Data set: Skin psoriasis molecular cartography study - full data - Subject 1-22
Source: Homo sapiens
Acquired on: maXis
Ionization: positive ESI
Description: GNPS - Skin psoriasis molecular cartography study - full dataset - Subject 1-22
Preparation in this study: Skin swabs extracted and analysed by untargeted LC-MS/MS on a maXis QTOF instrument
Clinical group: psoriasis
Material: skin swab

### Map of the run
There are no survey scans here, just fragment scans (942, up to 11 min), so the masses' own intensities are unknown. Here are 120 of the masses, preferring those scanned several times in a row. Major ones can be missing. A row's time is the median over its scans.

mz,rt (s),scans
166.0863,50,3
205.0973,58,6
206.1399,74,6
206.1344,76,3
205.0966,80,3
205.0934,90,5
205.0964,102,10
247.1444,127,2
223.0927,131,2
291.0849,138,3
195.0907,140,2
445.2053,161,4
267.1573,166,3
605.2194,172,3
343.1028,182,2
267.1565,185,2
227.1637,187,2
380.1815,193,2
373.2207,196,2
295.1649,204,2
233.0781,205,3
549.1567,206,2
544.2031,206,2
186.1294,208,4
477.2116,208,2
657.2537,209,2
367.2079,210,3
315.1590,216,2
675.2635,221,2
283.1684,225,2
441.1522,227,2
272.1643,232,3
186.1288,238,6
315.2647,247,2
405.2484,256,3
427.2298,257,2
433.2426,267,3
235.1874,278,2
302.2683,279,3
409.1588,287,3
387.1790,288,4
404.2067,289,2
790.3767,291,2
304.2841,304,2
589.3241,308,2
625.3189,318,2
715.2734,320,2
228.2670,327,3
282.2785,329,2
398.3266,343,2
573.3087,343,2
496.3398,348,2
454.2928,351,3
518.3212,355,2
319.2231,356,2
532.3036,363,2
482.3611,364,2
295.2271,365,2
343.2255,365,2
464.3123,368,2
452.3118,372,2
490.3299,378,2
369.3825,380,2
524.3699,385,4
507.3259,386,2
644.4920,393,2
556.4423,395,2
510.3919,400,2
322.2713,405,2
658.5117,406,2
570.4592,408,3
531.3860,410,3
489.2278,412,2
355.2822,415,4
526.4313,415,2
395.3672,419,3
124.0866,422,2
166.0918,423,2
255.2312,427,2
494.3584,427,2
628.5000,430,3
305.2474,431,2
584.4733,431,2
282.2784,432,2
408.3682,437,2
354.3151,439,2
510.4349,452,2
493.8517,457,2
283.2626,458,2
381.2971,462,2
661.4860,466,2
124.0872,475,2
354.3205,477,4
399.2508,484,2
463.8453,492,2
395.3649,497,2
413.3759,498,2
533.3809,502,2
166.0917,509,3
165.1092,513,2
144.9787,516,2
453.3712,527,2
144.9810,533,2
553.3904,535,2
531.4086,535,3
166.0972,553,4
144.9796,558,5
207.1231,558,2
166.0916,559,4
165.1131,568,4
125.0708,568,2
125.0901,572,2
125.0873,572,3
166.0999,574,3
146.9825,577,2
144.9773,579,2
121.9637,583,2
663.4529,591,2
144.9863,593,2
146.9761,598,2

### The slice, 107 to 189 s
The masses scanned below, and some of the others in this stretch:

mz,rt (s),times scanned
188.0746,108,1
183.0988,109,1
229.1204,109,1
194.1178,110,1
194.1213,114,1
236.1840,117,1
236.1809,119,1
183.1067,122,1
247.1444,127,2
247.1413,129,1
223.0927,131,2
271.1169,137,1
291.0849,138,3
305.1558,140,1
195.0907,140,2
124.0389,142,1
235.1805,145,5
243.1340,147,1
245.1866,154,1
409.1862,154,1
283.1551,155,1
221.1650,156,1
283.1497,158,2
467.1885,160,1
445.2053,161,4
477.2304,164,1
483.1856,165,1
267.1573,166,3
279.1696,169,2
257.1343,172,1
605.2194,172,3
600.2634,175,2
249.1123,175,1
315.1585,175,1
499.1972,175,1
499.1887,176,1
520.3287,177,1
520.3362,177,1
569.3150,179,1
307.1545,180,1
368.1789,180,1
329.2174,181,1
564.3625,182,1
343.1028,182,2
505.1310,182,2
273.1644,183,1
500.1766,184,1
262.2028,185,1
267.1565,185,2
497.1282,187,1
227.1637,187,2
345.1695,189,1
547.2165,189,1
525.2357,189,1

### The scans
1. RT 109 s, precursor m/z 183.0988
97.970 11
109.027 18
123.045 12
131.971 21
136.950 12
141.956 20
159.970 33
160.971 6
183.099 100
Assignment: Best ion formula, uncertain: C6H11N6O+. This scan alone may not settle the call.

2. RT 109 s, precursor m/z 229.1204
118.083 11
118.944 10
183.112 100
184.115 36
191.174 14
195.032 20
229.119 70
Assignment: Best ion formula, uncertain: C13H18NaO2+. This scan alone may not settle the call.

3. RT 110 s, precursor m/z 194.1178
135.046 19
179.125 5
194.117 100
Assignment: Best ion formula, uncertain: C11H16NO2+. This scan alone may not settle the call.

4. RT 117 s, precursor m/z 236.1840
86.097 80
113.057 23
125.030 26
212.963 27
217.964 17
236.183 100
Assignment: Best ion formula, uncertain: C14H23N2O+. The selected precursor is its M+1 isotope peak.

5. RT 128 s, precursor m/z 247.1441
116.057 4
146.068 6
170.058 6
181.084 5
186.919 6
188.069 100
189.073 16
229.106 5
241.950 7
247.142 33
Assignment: Composition C14H19N2O2+; not identified further. This scan alone may not settle the call.
Peak assignments: 188.069 C11H10NO2+; 247.142 C14H19N2O2+ precursor

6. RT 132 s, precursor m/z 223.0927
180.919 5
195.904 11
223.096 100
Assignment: Best ion formula, uncertain: C10H16NaO4+. This scan alone may not settle the call.

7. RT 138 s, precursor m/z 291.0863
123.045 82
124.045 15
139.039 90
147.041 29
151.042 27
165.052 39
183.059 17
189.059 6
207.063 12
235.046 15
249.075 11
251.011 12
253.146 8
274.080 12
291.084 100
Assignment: Tentatively epicatechin, Oc1cc(O)c2c(c1)OC(c1ccc(O)c(O)c1)C(O)C2 or a related isomer (C15H14O6, [M+H]+). This scan alone may not settle the call.
Structure candidates for C15H14O6 [M+H]+, most likely first: 0.19 epicatechin, Oc1cc(O)c2c(c1)OC(c1ccc(O)c(O)c1)C(O)C2; 0.04 3`,4,4`,5,7-Pentahydroxyflavan, Oc1cc(O)c2c(c1)OC(c1ccc(O)c(O)c1)CC2O; 0.04 2-(2,3-dihydroxyphenyl)-3,4-dihydro-2H-chromene-3,5,7-triol, Oc1cc(O)c2c(c1)OC(c1cccc(O)c1O)C(O)C2; 0.73 other
Peak assignments: 123.045 C7H7O2+; 139.039 C7H7O3+; 249.075 C13H13O5+; 291.084 C15H15O6+ precursor

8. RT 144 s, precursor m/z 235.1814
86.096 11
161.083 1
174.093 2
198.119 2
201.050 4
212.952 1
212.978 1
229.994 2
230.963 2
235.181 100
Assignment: Best ion formula, uncertain: C14H23N2O+.

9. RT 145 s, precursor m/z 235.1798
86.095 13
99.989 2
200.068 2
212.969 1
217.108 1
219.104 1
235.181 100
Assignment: Ion C14H23N2O+, likely [M+H]+ of C14H22N2O; structure open.
Peak assignments: 86.095 C5H12N+; 235.181 C14H23N2O+ precursor

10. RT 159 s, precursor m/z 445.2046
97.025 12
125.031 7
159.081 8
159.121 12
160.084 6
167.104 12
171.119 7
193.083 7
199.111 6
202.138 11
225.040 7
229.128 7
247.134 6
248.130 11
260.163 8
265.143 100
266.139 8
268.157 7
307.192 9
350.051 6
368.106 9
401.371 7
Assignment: Tentatively dihydrophaseic acid 4-O-glucoside, CC(C=CC1(O)C2(C)COC1(C)CC(OC1OC(CO)C(O)C(O)C1O)C2)=CC(=O)O or a related isomer (C21H32O10, [M+H]+).
Peak assignments: 159.081 C11H11O+; 199.111 C14H15O+; 225.040 C10H9O6+; 247.134 C15H19O3+; 265.143 C15H21O4+; 307.192 C18H27O4+

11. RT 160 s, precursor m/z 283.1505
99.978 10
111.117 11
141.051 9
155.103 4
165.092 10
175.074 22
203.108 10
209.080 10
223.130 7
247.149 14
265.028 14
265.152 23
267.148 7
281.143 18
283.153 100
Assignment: Neutral losses: C2H4O2 to 223.130. Fragments with one fitting formula: 111.117 C8H15+.

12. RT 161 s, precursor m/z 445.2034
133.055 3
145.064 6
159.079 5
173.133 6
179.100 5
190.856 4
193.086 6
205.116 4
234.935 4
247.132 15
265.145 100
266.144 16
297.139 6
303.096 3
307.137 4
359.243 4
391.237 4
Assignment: Composition C21H33O10+; not identified further. This scan alone may not settle the call.

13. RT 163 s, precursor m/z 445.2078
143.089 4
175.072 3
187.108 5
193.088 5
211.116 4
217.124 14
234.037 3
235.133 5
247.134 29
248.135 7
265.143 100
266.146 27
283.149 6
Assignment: Tentatively dihydrophaseic acid 4-O-glucoside, CC(C=CC1(O)C2(C)COC1(C)CC(OC1OC(CO)C(O)C(O)C1O)C2)=CC(=O)O or a related isomer (C21H32O10, [M+H]+). This scan alone may not settle the call.
Structure candidates for C21H32O10 [M+H]+, most likely first: 0.40 dihydrophaseic acid 4-O-glucoside, CC(C=CC1(O)C2(C)COC1(C)CC(OC1OC(CO)C(O)C(O)C1O)C2)=CC(=O)O; 0.60 other
Peak assignments: 235.133 C14H19O3+; 247.134 C15H19O3+; 265.143 C15H21O4+

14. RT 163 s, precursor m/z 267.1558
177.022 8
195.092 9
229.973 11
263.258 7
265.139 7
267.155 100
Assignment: Composition C13H24NaO4+; not identified further. This scan alone may not settle the call.

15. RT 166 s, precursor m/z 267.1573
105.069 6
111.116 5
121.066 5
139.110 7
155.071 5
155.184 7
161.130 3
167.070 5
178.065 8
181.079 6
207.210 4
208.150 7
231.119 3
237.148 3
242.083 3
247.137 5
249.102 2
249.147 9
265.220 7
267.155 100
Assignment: Neutral losses: H2O to 249.147, CH2O to 237.148. Fragments with one fitting formula: 111.116 C8H15+.

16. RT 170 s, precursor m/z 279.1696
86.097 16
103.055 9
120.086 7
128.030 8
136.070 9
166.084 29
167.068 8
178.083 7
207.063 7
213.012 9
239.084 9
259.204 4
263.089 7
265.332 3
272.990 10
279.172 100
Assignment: Ion C15H23N2O3+, likely [M+H]+ of C15H22N2O3; structure open.

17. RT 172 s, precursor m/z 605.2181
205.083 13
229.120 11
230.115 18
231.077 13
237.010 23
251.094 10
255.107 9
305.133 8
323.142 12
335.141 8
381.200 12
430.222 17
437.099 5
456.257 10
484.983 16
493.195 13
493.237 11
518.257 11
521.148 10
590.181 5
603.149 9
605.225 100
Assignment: Best ion formula, uncertain: C28H38NaO13+. This scan alone may not settle the call.
Peak assignments: 205.083 C10H14NaO3+; 229.120 C13H18NaO2+; 231.077 C15H12NaO+; 255.107 C9H19O8+; 305.133 C24H17+; 430.222 C21H34O9+•; 493.195 C21H33O13+; 605.225 C28H38NaO13+ precursor

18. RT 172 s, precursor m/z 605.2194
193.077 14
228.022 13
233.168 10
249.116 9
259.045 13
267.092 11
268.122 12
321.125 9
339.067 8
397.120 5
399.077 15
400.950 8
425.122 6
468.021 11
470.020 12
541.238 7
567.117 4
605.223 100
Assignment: Best ion formula, uncertain: C28H38NaO13+. This scan alone may not settle the call.

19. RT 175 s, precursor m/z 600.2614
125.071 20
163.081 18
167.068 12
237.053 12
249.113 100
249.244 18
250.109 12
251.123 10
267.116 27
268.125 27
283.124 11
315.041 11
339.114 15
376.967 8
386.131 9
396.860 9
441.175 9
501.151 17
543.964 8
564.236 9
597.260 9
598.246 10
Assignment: [M+NH4]+ of C28H38O13; probably Lyoniresinol 9'-glucoside, COc1cc(C2c3c(cc(OC)c(O)c3OC)CC(CO)C2COC2OC(CO)C(O)C(O)C2O)cc(OC)c1O or a near isomer.
Structure candidates for C28H38O13 [M+NH4]+, most likely first: 0.34 Lyoniresinol 9'-glucoside, COc1cc(C2c3c(cc(OC)c(O)c3OC)CC(CO)C2COC2OC(CO)C(O)C(O)C2O)cc(OC)c1O; 0.10 Lyoniresinol 9-glucoside, COc1cc(C2c3c(cc(OC)c(O)c3OC)CC(COC3OC(CO)C(O)C(O)C3O)C2CO)cc(OC)c1O; 0.05 COc1cc(C2c3c(cc(OC)c(OC)c3O)CC(COC3OC(CO)C(O)C(O)C3O)C2CO)cc(O)c1OC; 0.51 other
Peak assignments: 237.053 C15H9O3+; 249.113 C14H17O4+; 267.116 C21H15+; 268.125 C21H16+•; 386.131 C13H24NO12+; 441.175 C21H29O10+; 501.151 C21H27NO13+•

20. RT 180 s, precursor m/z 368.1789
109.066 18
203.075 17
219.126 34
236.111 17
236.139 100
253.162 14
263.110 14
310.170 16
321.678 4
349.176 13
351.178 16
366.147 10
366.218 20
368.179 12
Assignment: Best ion formula, uncertain: C17H26N3O6+. This scan alone may not settle the call.
Structure candidates for C17H25N3O6 [M+H]+, most likely first: 0.10 CCCCCC(O)c1cnc2ccn(C3OC(CO)C(O)C3O)c(=O)n12 (in silico); 0.90 other
Peak assignments: 109.066 C7H9O+; 219.126 C13H17NO2+•; 236.111 C9H18NO6+; 236.139 C12H18N3O2+; 351.178 C17H25N3O5+•; 368.179 C17H26N3O6+ precursor

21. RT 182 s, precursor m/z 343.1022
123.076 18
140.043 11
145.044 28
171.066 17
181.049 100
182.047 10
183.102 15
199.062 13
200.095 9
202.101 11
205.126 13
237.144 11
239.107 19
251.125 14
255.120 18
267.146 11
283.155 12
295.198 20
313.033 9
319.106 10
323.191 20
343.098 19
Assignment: Composition C15H19O9+; not identified further. This scan alone may not settle the call. Much of the strong signal is not assigned to this ion.

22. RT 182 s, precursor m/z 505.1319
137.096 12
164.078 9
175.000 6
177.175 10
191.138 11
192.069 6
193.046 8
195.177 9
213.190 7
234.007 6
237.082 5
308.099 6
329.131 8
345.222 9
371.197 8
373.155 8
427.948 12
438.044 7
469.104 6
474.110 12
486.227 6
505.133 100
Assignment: Best ion formula, uncertain: C22H26NaO12+. This scan alone may not settle the call.

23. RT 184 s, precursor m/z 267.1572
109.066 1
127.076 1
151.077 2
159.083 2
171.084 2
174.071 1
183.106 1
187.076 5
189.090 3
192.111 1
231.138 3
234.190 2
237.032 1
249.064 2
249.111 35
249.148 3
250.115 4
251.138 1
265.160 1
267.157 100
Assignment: Composition C15H23O4+; not identified further. This scan alone may not settle the call.

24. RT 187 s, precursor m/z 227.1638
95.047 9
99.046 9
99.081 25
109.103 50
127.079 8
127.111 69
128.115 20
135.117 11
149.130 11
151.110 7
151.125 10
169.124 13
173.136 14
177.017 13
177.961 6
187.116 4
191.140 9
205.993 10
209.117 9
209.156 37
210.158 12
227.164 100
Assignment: Ion C13H23O3+, likely [M+H]+ of C13H22O3; structure open.

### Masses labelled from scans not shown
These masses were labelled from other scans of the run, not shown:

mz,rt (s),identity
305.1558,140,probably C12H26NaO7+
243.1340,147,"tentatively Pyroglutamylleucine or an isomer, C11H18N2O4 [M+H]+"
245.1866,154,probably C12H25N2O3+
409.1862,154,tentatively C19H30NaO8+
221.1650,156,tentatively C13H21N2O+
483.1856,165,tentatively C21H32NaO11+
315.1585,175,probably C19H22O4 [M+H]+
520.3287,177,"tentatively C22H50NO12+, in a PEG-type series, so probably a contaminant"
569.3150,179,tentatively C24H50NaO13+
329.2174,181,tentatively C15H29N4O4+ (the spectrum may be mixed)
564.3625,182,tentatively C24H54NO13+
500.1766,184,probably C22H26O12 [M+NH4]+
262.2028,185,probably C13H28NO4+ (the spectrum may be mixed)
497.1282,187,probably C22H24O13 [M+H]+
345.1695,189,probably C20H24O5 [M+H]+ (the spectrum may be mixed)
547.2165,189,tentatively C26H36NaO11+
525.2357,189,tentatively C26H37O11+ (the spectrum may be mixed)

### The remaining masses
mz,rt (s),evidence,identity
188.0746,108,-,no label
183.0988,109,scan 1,tentatively C6H11N6O+
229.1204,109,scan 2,tentatively C13H18NaO2+
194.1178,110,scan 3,tentatively C11H16NO2+
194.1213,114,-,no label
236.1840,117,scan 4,perhaps an isotope peak of C14H23N2O+
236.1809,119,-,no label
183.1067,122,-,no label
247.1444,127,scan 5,probably C14H19N2O2+
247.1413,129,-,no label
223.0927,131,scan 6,tentatively C10H16NaO4+
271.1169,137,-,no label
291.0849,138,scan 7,"tentatively epicatechin or an isomer, C15H14O6 [M+H]+"
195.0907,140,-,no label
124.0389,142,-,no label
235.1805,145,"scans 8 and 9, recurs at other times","probably C14H22N2O [M+H]+ (perhaps background, or a peak's tail)"
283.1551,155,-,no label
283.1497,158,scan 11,no label
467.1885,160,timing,probably [M+Na]+ of the molecule that gives 445.2053 (tentatively dihydrophaseic acid 4-O-glucoside or an isomer)
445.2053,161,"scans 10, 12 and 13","tentatively dihydrophaseic acid 4-O-glucoside or an isomer, C21H32O10 [M+H]+"
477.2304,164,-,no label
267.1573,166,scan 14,probably C13H24NaO4+
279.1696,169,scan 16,probably C15H22N2O3 [M+H]+
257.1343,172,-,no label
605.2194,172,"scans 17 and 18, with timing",probably [M+Na]+ of the molecule that gives 600.2634 (likely Lyoniresinol 9'-glucoside or an isomer)
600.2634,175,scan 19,"likely Lyoniresinol 9'-glucoside or an isomer, C28H38O13 [M+NH4]+"
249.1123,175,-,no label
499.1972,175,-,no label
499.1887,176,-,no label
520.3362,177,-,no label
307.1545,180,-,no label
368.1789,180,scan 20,tentatively C17H26N3O6+
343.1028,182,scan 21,probably C15H19O9+ (the spectrum may be mixed)
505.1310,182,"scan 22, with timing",probably [M+Na]+ of the molecule that gives 500.1766 (C22H26O12)
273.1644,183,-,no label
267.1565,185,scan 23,probably C15H23O4+
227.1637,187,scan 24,probably C13H22O3 [M+H]+

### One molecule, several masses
- At 161 s, 2 masses probably come from one molecule, tentatively dihydrophaseic acid 4-O-glucoside or an isomer (C21H32O10): 445.2053 [M+H]+ and 467.1885 [M+Na]+.
- At 175 s, 2 masses probably come from one molecule, likely Lyoniresinol 9'-glucoside or an isomer (C28H38O13): 600.2634 [M+NH4]+ and 605.2194 [M+Na]+.
- At 184 s, 2 masses probably come from one molecule, C22H26O12: 500.1766 [M+NH4]+ and 505.1310 [M+Na]+.